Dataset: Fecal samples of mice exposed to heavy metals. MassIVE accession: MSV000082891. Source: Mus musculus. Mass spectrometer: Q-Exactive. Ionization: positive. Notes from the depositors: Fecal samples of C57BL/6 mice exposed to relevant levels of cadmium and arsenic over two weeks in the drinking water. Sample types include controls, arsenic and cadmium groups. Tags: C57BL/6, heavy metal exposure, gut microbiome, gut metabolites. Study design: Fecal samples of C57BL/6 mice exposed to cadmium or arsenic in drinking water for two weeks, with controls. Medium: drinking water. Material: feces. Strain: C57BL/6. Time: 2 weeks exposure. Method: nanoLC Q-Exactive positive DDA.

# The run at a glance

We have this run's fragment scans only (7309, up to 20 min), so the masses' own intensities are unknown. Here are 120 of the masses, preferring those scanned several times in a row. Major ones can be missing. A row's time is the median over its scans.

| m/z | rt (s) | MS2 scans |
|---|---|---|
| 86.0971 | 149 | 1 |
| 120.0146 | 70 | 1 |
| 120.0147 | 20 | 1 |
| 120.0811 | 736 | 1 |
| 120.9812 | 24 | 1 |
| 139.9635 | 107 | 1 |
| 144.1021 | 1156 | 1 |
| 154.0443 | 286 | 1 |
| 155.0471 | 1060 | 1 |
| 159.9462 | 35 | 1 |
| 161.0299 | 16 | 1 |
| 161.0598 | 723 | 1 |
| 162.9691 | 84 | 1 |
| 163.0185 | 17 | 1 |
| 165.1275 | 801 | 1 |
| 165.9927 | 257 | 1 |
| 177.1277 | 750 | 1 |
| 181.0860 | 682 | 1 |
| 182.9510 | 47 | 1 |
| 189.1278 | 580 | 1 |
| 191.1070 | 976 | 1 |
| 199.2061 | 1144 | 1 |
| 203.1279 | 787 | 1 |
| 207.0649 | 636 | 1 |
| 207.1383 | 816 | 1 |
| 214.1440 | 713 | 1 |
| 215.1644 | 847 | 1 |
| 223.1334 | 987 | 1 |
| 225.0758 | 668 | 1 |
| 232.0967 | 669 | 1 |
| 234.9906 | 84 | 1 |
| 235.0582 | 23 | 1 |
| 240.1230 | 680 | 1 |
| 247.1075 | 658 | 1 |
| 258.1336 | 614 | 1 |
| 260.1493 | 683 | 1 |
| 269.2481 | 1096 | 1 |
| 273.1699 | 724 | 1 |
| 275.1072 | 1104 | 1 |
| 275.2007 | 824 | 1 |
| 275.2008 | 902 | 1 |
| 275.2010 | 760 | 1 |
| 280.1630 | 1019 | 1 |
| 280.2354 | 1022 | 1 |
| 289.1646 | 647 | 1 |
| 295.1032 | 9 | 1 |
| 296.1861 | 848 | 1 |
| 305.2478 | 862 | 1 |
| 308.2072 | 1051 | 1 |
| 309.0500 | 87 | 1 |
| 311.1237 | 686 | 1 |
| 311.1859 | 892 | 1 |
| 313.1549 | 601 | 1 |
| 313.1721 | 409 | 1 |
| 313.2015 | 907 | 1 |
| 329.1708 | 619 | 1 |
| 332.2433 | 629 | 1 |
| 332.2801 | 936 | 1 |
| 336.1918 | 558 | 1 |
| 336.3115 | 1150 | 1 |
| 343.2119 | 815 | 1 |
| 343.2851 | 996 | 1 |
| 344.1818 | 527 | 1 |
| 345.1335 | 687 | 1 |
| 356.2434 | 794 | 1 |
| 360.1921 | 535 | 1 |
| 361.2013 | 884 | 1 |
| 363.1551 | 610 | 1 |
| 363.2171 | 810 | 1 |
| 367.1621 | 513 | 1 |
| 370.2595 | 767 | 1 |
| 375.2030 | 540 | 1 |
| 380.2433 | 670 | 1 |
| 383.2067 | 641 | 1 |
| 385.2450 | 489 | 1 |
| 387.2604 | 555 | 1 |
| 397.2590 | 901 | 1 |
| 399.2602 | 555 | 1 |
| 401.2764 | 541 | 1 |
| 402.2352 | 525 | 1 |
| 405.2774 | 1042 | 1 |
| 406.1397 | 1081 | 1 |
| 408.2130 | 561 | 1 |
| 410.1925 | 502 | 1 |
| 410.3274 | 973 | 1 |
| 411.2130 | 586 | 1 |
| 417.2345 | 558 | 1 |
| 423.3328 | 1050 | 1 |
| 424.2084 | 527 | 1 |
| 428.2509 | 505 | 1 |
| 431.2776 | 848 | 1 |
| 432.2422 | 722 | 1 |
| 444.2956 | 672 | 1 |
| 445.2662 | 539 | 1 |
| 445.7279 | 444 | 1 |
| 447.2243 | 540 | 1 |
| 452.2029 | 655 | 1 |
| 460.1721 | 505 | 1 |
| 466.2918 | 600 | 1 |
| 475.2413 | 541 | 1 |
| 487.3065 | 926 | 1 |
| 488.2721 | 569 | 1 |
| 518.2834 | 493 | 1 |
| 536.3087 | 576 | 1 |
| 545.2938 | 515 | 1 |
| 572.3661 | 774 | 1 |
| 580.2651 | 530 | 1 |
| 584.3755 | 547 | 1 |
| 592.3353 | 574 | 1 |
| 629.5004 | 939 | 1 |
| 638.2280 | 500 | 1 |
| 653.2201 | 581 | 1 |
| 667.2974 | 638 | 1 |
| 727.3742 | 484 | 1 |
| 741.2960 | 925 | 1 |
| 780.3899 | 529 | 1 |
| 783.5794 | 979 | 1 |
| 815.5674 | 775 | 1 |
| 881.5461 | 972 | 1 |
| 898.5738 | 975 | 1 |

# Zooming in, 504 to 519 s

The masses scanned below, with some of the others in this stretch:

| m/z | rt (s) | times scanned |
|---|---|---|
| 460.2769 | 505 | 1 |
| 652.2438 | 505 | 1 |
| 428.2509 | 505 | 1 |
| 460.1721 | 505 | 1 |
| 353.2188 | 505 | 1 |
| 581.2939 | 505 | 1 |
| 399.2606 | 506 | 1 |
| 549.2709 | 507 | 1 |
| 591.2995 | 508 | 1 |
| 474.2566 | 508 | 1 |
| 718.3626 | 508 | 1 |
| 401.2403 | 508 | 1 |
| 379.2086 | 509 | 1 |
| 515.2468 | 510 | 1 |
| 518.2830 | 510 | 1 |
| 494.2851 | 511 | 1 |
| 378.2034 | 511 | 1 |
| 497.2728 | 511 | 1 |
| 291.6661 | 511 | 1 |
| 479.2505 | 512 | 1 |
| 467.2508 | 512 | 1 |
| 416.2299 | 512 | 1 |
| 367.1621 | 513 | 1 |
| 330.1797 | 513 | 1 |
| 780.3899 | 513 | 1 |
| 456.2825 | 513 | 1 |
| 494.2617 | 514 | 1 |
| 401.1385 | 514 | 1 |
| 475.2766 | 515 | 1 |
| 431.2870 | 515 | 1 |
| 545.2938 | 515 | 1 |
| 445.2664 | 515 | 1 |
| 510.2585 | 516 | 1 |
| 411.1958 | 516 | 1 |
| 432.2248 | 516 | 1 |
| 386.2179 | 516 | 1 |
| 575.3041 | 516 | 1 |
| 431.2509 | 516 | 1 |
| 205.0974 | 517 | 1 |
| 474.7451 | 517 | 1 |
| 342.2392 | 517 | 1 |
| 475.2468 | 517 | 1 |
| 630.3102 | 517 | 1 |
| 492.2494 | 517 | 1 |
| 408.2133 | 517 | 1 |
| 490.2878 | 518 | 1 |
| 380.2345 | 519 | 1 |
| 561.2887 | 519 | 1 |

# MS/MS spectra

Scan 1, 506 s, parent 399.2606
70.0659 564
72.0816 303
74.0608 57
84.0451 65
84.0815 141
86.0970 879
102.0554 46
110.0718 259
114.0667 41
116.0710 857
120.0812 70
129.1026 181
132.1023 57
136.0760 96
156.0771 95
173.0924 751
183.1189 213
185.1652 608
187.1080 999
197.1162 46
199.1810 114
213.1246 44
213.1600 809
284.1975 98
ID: Likely formula C19H34N4O5 ([M+H]+, ion C19H35N4O5+). Confidence 0.98. Class: Polypeptides.
Ranked candidates for C19H34N4O5 [M+H]+: CCC(C)C(N)C(=O)NC(C(=O)NC(C)C(=O)N1CCCC1C(=O)O)C(C)C (in silico), p=0.06 | CC(C)CC(N)C(=O)NC(C(=O)NC(C)C(=O)N1CCCC1C(=O)O)C(C)C (in silico), p=0.06 | something else, p=0.88
Annotated peaks: 70.0659 C4H8N+ | 72.0816 C4H10N+ | 74.0608 C3H8NO+ | 84.0451 C4H6NO+ | 84.0815 C5H10N+ | 86.0970 C5H12N+ | 102.0554 C4H8NO2+ | 110.0718 C5H8N3+ | 114.0667 C4H8N3O+ | 116.0710 C5H10NO2+ | 120.0812 C8H10N+ | 129.1026 C6H13N2O+ | 132.1023 C6H14NO2+ | 136.0760 C8H10NO+ | 156.0771 C6H10N3O2+ | 173.0924 C7H13N2O3+ | 185.1652 C10H21N2O+ | 187.1080 C8H15N2O3+ | 199.1810 C11H23N2O+ | 213.1246 C10H17N2O3+ loss of C9H18N2O2 | 213.1600 C11H21N2O2+ loss of C8H14N2O3 | 284.1975 C14H26N3O3+ loss of C5H9NO2

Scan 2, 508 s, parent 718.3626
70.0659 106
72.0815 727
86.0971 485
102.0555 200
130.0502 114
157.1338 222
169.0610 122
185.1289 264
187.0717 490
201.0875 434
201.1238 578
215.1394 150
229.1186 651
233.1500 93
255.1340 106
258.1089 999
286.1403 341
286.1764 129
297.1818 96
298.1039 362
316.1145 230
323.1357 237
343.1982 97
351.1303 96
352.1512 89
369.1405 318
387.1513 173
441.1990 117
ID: By mass alone: 169.0610 C7H9N2O3+, 130.0502 C5H8NO3+, 102.0555 C4H8NO2+, 86.0971 C5H12N+, 72.0815 C4H10N+, 70.0659 C4H8N+. Often a marker: 86.0971 (leucine or isoleucine immonium); isomers are possible.

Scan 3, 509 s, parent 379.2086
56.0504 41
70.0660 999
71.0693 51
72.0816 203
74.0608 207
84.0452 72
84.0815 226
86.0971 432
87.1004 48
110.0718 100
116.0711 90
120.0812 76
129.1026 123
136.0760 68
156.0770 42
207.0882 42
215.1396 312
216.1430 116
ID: By mass alone: 120.0812 C8H10N+, 116.0711 C5H10NO2+, 110.0718 C5H8N3+, 86.0971 C5H12N+, 84.0815 C5H10N+, 84.0452 C4H6NO+, 74.0608 C3H8NO+, 72.0816 C4H10N+, 70.0660 C4H8N+. Often a marker: 86.0971 (leucine or isoleucine immonium), 84.0815 (lysine or pipecolate immonium), 70.0660 (proline immonium); isomers are possible. Formula candidates: C16H31N2O8+, score 0.14.

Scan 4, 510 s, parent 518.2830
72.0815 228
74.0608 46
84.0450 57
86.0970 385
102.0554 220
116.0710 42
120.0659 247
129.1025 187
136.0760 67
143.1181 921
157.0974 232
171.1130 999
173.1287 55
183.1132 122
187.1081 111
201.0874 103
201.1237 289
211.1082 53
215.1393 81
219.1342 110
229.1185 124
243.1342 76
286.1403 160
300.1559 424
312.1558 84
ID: Likely formula C22H39N5O9 ([M+H]+, ion C22H40N5O9+). Confidence 0.99. Class: Carboxylic acids and derivatives.
Annotated peaks: 72.0815 C4H10N+ | 74.0608 C3H8NO+ | 84.0450 C4H6NO+ | 86.0970 C5H12N+ | 102.0554 C4H8NO2+ | 116.0710 C5H10NO2+ | 120.0659 C4H10NO3+ | 129.1025 C6H13N2O+ | 136.0760 C8H10NO+ | 143.1181 C7H15N2O+ | 157.0974 C7H13N2O2+ | 171.1130 C8H15N2O2+ | 173.1287 C8H17N2O2+ | 183.1132 C9H15N2O2+ | 187.1081 C8H15N2O3+ | 201.0874 C8H13N2O4+ | 201.1237 C9H17N2O3+ | 211.1082 C10H15N2O3+ | 215.1393 C10H19N2O3+ | 219.1342 C9H19N2O4+ | 229.1185 C10H17N2O4+ | 243.1342 C11H19N2O4+ | 286.1403 C12H20N3O5+ | 300.1559 C13H22N3O5+ | 312.1558 C14H22N3O5+

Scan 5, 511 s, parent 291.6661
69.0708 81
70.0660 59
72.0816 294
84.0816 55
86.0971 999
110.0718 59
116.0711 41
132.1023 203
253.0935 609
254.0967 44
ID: By mass alone: 86.0971 C5H12N+, 84.0816 C5H10N+, 72.0816 C4H10N+, 70.0660 C4H8N+, 69.0708 C5H9+. Often a marker: 86.0971 (leucine or isoleucine immonium); isomers are possible.

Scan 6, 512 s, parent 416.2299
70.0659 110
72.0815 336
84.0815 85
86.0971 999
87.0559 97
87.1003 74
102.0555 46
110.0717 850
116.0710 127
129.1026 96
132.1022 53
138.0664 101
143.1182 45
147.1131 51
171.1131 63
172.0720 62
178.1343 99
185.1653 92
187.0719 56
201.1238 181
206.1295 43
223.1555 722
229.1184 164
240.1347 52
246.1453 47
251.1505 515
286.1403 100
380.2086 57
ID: Tentatively CCC(C)C(NC(=O)C(N)Cc1cnc[nH]1)C(=O)NC(Cc1ccccc1)C(=O)O or a related isomer (C21H29N5O4, [M+H]+). Confidence 0.52. Class: Polypeptides.
Ranked candidates for C21H29N5O4 [M+H]+: CCC(C)C(NC(=O)C(N)Cc1cnc[nH]1)C(=O)NC(Cc1ccccc1)C(=O)O, p=0.30 | CC(C)CC(NC(=O)C(N)Cc1cnc[nH]1)C(=O)NC(Cc1ccccc1)C(=O)O, p=0.06 | something else, p=0.64
Annotated peaks: 70.0659 C4H8N+ | 72.0815 C4H10N+ | 84.0815 C5H10N+ | 86.0971 C5H12N+ | 87.0559 C3H7N2O+ | 102.0555 C4H8NO2+ | 110.0717 C5H8N3+ | 116.0710 C5H10NO2+ | 129.1026 C6H13N2O+ | 132.1022 C6H14NO2+ | 138.0664 C6H8N3O+ | 143.1182 C7H15N2O+ | 147.1131 C6H15N2O2+ | 171.1131 C8H15N2O2+ | 172.0720 C6H10N3O3+ | 178.1343 C10H16N3+ | 185.1653 C10H21N2O+ | 187.0719 C7H11N2O4+ | 201.1238 C9H17N2O3+ | 206.1295 C11H16N3O+ | 223.1555 C11H19N4O+ loss of C10H11NO3 | 229.1184 C10H17N2O4+ loss of C11H13N3 | 240.1347 C11H18N3O3+ loss of C10H12N2O | 246.1453 C10H20N3O4+ loss of C11H10N2 | 251.1505 C12H19N4O2+ loss of C9H11NO2 | 380.2086 C21H26N5O2+ loss of 2 H2O

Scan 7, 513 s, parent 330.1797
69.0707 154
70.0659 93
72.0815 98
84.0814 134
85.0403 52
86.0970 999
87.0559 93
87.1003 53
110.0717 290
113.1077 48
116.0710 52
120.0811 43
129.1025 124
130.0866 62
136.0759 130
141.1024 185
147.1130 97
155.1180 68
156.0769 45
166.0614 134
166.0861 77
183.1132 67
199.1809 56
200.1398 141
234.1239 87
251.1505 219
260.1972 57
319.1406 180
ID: By mass alone: 147.1130 C6H15N2O2+, 116.0710 C5H10NO2+, 110.0717 C5H8N3+, 87.0559 C3H7N2O+, 86.0970 C5H12N+, 85.0403 C3H5N2O+, 84.0814 C5H10N+, 72.0815 C4H10N+, 70.0659 C4H8N+, 69.0707 C5H9+. Often a marker: 110.0717 (histidine immonium), 86.0970 (leucine or isoleucine immonium); isomers are possible.

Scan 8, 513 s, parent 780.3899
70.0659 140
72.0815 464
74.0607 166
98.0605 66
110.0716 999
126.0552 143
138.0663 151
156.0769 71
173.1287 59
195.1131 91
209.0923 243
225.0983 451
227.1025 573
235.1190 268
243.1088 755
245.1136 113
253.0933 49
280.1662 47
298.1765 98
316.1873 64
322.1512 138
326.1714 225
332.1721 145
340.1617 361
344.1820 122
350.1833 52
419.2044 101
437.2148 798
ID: Best ion formula, uncertain: C34H54N9O12+. Confidence 0.59.
Ranked candidates for C34H53N9O12 [M+H]+: CC(=O)NC(C(=O)NC(C(=O)NC(C(=O)N1CCCC1C(=O)N1CCCC1C(=O)NC(Cc1cnc[nH]1)C(=O)NC(CO)C(=O)O)C(C)C)C(C)O)C(C)O (in silico), p=0.14 | something else, p=0.86
Annotated peaks: 70.0659 C4H8N+ | 72.0815 C4H10N+ | 74.0607 C3H8NO+ | 98.0605 C5H8NO+ | 110.0716 C5H8N3+ | 126.0552 C6H8NO2+ | 138.0663 C6H8N3O+ | 156.0769 C6H10N3O2+ | 173.1287 C8H17N2O2+ | 195.1131 C10H15N2O2+ | 209.0923 C10H13N2O3+ | 227.1025 C8H13N5O3+• | 280.1662 C14H22N3O3+ | 316.1873 C14H26N3O5+

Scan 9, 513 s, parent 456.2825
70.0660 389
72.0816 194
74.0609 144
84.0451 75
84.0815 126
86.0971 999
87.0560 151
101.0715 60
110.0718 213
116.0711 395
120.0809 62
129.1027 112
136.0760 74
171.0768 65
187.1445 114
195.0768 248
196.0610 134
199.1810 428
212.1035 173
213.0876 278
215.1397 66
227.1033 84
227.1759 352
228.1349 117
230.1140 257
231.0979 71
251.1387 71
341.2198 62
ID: Likely formula C21H37N5O6 ([M+H]+, ion C21H38N5O6+). Confidence 1.00.
Annotated peaks: 70.0660 C4H8N+ | 72.0816 C4H10N+ | 74.0609 C3H8NO+ | 84.0451 C4H6NO+ | 84.0815 C5H10N+ | 86.0971 C5H12N+ | 87.0560 C3H7N2O+ | 101.0715 C4H9N2O+ | 110.0718 C5H8N3+ | 116.0711 C5H10NO2+ | 120.0809 C8H10N+ | 129.1027 C6H13N2O+ | 136.0760 C8H10NO+ | 171.0768 C7H11N2O3+ | 187.1445 C9H19N2O2+ | 195.0768 C9H11N2O3+ | 196.0610 C9H10NO4+ | 199.1810 C11H23N2O+ | 212.1035 C9H14N3O3+ | 213.0876 C9H13N2O4+ | 215.1397 C10H19N2O3+ | 227.1033 C10H15N2O4+ | 227.1759 C12H23N2O2+ | 228.1349 C10H18N3O3+ | 230.1140 C9H16N3O4+ | 231.0979 C9H15N2O5+ | 341.2198 C16H29N4O4+ loss of C5H9NO2

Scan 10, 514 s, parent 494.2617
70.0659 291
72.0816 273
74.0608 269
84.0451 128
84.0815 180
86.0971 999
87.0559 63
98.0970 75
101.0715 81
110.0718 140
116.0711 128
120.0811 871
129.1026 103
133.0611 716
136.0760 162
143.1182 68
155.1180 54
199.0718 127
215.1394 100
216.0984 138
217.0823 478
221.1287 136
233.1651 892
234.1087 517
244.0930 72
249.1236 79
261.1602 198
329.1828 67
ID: By mass alone: 120.0811 C8H10N+, 116.0711 C5H10NO2+, 110.0718 C5H8N3+, 101.0715 C4H9N2O+, 98.0970 C6H12N+, 87.0559 C3H7N2O+, 86.0971 C5H12N+, 84.0815 C5H10N+, 84.0451 C4H6NO+, 74.0608 C3H8NO+, 72.0816 C4H10N+, 70.0659 C4H8N+. Often a marker: 120.0811 (phenylalanine immonium), 86.0971 (leucine or isoleucine immonium), 84.0815 (lysine or pipecolate immonium); isomers are possible. Formula candidates: C23H36N5O7+, score 0.09.

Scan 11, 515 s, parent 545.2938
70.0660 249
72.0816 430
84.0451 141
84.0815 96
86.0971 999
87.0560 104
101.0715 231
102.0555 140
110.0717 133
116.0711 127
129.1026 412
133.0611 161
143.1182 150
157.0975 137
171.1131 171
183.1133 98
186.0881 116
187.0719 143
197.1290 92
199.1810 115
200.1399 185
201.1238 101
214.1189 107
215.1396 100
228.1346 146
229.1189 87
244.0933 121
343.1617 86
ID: Best ion formula, uncertain: C23H41N6O9+. This spectrum alone may not be enough to confirm it. Confidence 0.53.
Annotated peaks: 70.0660 C4H8N+ | 72.0816 C4H10N+ | 84.0451 C4H6NO+ | 84.0815 C5H10N+ | 86.0971 C5H12N+ | 87.0560 C3H7N2O+ | 101.0715 C4H9N2O+ | 102.0555 C4H8NO2+ | 110.0717 C5H8N3+ | 116.0711 C5H10NO2+ | 129.1026 C6H13N2O+ | 133.0611 C4H9N2O3+ | 143.1182 C7H15N2O+ | 157.0975 C7H13N2O2+ | 171.1131 C8H15N2O2+ | 183.1133 C9H15N2O2+ | 186.0881 C7H12N3O3+ | 187.0719 C7H11N2O4+ | 197.1290 C10H17N2O2+ | 199.1810 C11H23N2O+ | 200.1399 C9H18N3O2+ | 201.1238 C9H17N2O3+ | 214.1189 C9H16N3O3+ | 215.1396 C10H19N2O3+ | 228.1346 C10H18N3O3+ | 229.1189 C10H17N2O4+ | 244.0933 C9H14N3O5+ | 343.1617 C14H23N4O6+

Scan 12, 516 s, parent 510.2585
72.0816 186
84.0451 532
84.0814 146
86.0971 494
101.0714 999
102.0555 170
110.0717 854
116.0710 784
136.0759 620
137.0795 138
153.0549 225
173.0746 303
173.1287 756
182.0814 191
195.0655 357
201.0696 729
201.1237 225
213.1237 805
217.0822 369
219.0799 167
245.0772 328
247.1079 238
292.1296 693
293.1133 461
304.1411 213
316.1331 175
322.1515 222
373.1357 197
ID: Best ion formula, uncertain: C20H40N5O8S+. Another ion of the same compound would help confirm this. Confidence 0.55.
Annotated peaks: 72.0816 C4H10N+ | 84.0451 C4H6NO+ | 84.0814 C5H10N+ | 86.0971 C5H12N+ | 101.0714 C4H9N2O+ | 102.0555 C4H8NO2+ | 110.0717 C5H8N3+ | 116.0710 C5H10NO2+ | 136.0759 C8H10NO+ | 153.0549 C8H9O3+ | 173.0746 C7H13N2OS+ | 173.1287 C8H17N2O2+ | 182.0814 C9H12NO3+ | 195.0655 C10H11O4+ | 201.0696 C8H13N2O2S+ | 201.1237 C9H17N2O3+ | 213.1237 C10H17N2O3+ | 217.0822 C8H13N2O5+ | 245.0772 C9H13N2O6+ | 247.1079 C13H15N2O3+ | 304.1411 C13H22NO7+ | 316.1331 C13H22N3O4S+ loss of C7H18N2O4 | 322.1515 C13H24NO8+ loss of C7H16N4S

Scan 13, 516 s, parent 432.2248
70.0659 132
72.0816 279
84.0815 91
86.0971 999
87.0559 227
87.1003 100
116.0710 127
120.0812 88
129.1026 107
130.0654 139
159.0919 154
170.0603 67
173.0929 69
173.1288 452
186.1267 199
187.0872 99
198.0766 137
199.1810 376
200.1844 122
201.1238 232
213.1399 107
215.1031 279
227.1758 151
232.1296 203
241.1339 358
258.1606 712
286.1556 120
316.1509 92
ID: Likely formula C21H29N5O5 ([M+H]+, ion C21H30N5O5+). Confidence 0.77.
Annotated peaks: 70.0659 C4H8N+ | 72.0816 C4H10N+ | 84.0815 C5H10N+ | 86.0971 C5H12N+ | 87.0559 C3H7N2O+ | 116.0710 C5H10NO2+ | 120.0812 C8H10N+ | 129.1026 C6H13N2O+ | 130.0654 C9H8N+ | 159.0919 C10H11N2+ | 170.0603 C11H8NO+ | 173.0929 C7H13N2O3+ | 173.1288 C8H17N2O2+ | 187.0872 C11H11N2O+ | 198.0766 C9H12NO4+ | 199.1810 C11H23N2O+ | 201.1238 C9H17N2O3+ | 213.1399 C14H17N2+ | 215.1031 C9H15N2O4+ | 227.1758 C12H23N2O2+ | 232.1296 C9H18N3O4+ | 241.1339 C15H17N2O+ loss of C6H13N3O4 | 258.1606 C15H20N3O+ loss of C6H10N2O4 | 286.1556 C16H20N3O2+ loss of C5H10N2O3

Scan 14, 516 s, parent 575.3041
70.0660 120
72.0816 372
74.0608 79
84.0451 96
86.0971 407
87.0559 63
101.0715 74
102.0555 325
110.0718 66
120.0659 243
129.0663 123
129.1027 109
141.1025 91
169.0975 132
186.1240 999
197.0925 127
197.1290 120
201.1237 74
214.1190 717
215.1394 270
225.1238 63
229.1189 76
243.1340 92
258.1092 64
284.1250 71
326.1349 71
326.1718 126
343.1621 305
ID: Likely formula C24H42N6O10 ([M+H]+, ion C24H43N6O10+). Confidence 0.99. Class: Carboxylic acids and derivatives.
Annotated peaks: 70.0660 C4H8N+ | 72.0816 C4H10N+ | 74.0608 C3H8NO+ | 84.0451 C4H6NO+ | 86.0971 C5H12N+ | 87.0559 C3H7N2O+ | 101.0715 C4H9N2O+ | 102.0555 C4H8NO2+ | 110.0718 C5H8N3+ | 120.0659 C4H10NO3+ | 129.0663 C5H9N2O2+ | 129.1027 C6H13N2O+ | 141.1025 C7H13N2O+ | 169.0975 C8H13N2O2+ | 186.1240 C8H16N3O2+ | 197.0925 C9H13N2O3+ | 197.1290 C10H17N2O2+ | 201.1237 C9H17N2O3+ | 214.1190 C9H16N3O3+ | 215.1394 C10H19N2O3+ | 225.1238 C11H17N2O3+ | 229.1189 C10H17N2O4+ | 258.1092 C10H16N3O5+ | 284.1250 C12H18N3O5+ | 326.1718 C15H24N3O5+

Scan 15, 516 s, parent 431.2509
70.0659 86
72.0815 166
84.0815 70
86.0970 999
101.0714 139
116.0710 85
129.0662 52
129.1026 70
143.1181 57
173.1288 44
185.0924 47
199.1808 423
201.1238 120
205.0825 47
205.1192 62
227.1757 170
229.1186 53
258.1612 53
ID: Likely formula C19H34N4O7 ([M+H]+, ion C19H35N4O7+). Confidence 0.92. Class: Polypeptides.
Annotated peaks: 70.0659 C4H8N+ | 72.0815 C4H10N+ | 84.0815 C5H10N+ | 86.0970 C5H12N+ | 101.0714 C4H9N2O+ | 116.0710 C5H10NO2+ | 129.0662 C5H9N2O2+ | 129.1026 C6H13N2O+ | 143.1181 C7H15N2O+ | 173.1288 C8H17N2O2+ | 185.0924 C8H13N2O3+ | 199.1808 C11H23N2O+ | 201.1238 C9H17N2O3+ | 205.0825 C7H13N2O5+ | 205.1192 C8H17N2O4+ | 227.1757 C12H23N2O2+ | 229.1186 C10H17N2O4+

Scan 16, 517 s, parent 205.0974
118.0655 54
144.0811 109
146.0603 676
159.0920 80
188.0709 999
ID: Tryptophan, C11H12N2O2, [M+H]+, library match (level 2). SMILES NC(Cc1c[nH]c2ccccc12)C(=O)O Alternative with the same formula: O=C(O)CNCc1c[nH]c2ccccc12. Class: Organoheterocyclic compounds / Indoles and derivatives.
Annotated peaks: 118.0655 C8H8N+ loss of C3H5NO2 | 144.0811 C10H10N+ loss of CH3NO2 | 146.0603 C9H8NO+ loss of C2H5NO | 159.0920 C10H11N2+ loss of CH2O2 | 188.0709 C11H10NO2+ loss of NH3

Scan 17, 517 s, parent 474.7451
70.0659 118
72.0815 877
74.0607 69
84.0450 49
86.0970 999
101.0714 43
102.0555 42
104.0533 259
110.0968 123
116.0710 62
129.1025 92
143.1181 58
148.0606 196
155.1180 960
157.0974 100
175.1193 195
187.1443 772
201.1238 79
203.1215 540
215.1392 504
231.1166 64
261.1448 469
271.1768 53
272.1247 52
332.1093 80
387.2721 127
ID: By mass alone: 116.0710 C5H10NO2+, 110.0968 C7H12N+, 86.0970 C5H12N+, 74.0607 C3H8NO+, 72.0815 C4H10N+, 70.0659 C4H8N+. Often a marker: 86.0970 (leucine or isoleucine immonium); isomers are possible.

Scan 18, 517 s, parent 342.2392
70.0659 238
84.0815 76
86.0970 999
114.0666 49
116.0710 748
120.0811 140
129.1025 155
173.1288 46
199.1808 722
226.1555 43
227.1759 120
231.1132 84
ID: Tentatively Ile-Ile-Pro, CCC(C)C(N)C(=O)NC(C(=O)N1CCCC1C(=O)O)C(C)CC or a related isomer (C17H31N3O4, [M+H]+). Confidence 0.52. Class: Carboxylic acids and derivatives.
Ranked candidates for C17H31N3O4 [M+H]+: Ile-Ile-Pro, CCC(C)C(N)C(=O)NC(C(=O)N1CCCC1C(=O)O)C(C)CC, p=0.22 | Ile-Leu-Pro, CCC(C)C(N)C(=O)NC(CC(C)C)C(=O)N1CCCC1C(=O)O, p=0.08 | Leu-Ile-Pro, CCC(C)C(NC(=O)C(N)CC(C)C)C(=O)N1CCCC1C(=O)O, p=0.05 | Leu-Leu-Pro, CC(C)CC(N)C(=O)NC(CC(C)C)C(=O)N1CCCC1C(=O)O, p=0.05 | something else, p=0.60
Annotated peaks: 70.0659 C4H8N+ | 84.0815 C5H10N+ | 86.0970 C5H12N+ | 114.0666 C4H8N3O+ | 116.0710 C5H10NO2+ | 120.0811 C8H10N+ | 129.1025 C6H13N2O+ | 173.1288 C8H17N2O2+ loss of C9H15NO2 | 199.1808 C11H23N2O+ loss of C6H9NO3 | 226.1555 C11H20N3O2+ loss of C6H12O2 | 227.1759 C12H23N2O2+ loss of C5H9NO2

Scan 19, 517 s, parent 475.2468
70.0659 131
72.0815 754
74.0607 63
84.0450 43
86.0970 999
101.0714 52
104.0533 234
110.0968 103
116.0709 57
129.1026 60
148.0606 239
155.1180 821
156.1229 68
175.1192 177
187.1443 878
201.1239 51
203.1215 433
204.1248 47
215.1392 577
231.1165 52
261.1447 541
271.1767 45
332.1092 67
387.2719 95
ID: By mass alone: 116.0709 C5H10NO2+, 110.0968 C7H12N+, 101.0714 C4H9N2O+, 86.0970 C5H12N+, 74.0607 C3H8NO+, 72.0815 C4H10N+, 70.0659 C4H8N+. Often a marker: 86.0970 (leucine or isoleucine immonium); isomers are possible.

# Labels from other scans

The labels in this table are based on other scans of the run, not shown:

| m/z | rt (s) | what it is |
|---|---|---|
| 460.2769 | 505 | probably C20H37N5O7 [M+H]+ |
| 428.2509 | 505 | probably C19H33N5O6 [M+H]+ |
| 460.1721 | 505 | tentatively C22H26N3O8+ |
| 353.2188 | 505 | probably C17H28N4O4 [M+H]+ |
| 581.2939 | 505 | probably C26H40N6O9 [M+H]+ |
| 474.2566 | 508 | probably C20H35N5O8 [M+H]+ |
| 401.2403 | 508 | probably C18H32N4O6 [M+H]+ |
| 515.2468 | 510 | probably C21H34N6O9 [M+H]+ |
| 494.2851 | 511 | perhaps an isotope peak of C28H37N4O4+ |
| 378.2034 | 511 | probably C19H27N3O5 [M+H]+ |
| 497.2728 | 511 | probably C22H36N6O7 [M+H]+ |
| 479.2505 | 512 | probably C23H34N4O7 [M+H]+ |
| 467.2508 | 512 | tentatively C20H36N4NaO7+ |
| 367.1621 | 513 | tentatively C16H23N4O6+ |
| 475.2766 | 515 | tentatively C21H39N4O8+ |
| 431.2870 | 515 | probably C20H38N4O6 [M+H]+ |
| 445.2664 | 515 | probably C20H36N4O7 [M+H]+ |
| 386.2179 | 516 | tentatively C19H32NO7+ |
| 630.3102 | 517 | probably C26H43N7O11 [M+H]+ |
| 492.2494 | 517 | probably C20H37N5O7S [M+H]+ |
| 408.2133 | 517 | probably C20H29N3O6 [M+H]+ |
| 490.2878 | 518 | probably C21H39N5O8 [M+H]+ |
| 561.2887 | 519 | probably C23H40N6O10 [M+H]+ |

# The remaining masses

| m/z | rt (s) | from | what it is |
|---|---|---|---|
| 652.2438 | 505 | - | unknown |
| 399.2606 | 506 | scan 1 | probably C19H34N4O5 [M+H]+ |
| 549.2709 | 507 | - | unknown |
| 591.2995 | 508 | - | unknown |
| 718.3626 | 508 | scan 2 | unknown |
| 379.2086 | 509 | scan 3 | unknown |
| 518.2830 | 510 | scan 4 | probably C22H39N5O9 [M+H]+ |
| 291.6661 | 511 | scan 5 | unknown |
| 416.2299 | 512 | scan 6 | tentatively CCC(C)C(NC(=O)C(N)Cc1cnc[nH]1)C(=O)NC(Cc1ccccc1)C(=O)O or an isomer, C21H29N5O4 [M+H]+ |
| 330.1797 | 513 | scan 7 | unknown |
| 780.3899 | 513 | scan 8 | tentatively C34H54N9O12+ |
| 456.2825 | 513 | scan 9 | probably C21H37N5O6 [M+H]+ |
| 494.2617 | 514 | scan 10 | unknown |
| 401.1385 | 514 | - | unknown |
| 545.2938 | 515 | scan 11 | tentatively C23H41N6O9+ |
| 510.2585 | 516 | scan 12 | tentatively C20H40N5O8S+ |
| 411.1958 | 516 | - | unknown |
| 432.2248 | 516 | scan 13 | probably C21H29N5O5 [M+H]+ |
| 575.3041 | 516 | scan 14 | probably C24H42N6O10 [M+H]+ |
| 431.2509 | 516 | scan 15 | probably C19H34N4O7 [M+H]+ |
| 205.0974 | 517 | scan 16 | putatively Tryptophan or an isomer, C11H12N2O2 [M+H]+ |
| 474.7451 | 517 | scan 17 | unknown |
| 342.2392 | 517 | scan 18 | tentatively Ile-Ile-Pro or an isomer, C17H31N3O4 [M+H]+ |
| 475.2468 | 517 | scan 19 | unknown |
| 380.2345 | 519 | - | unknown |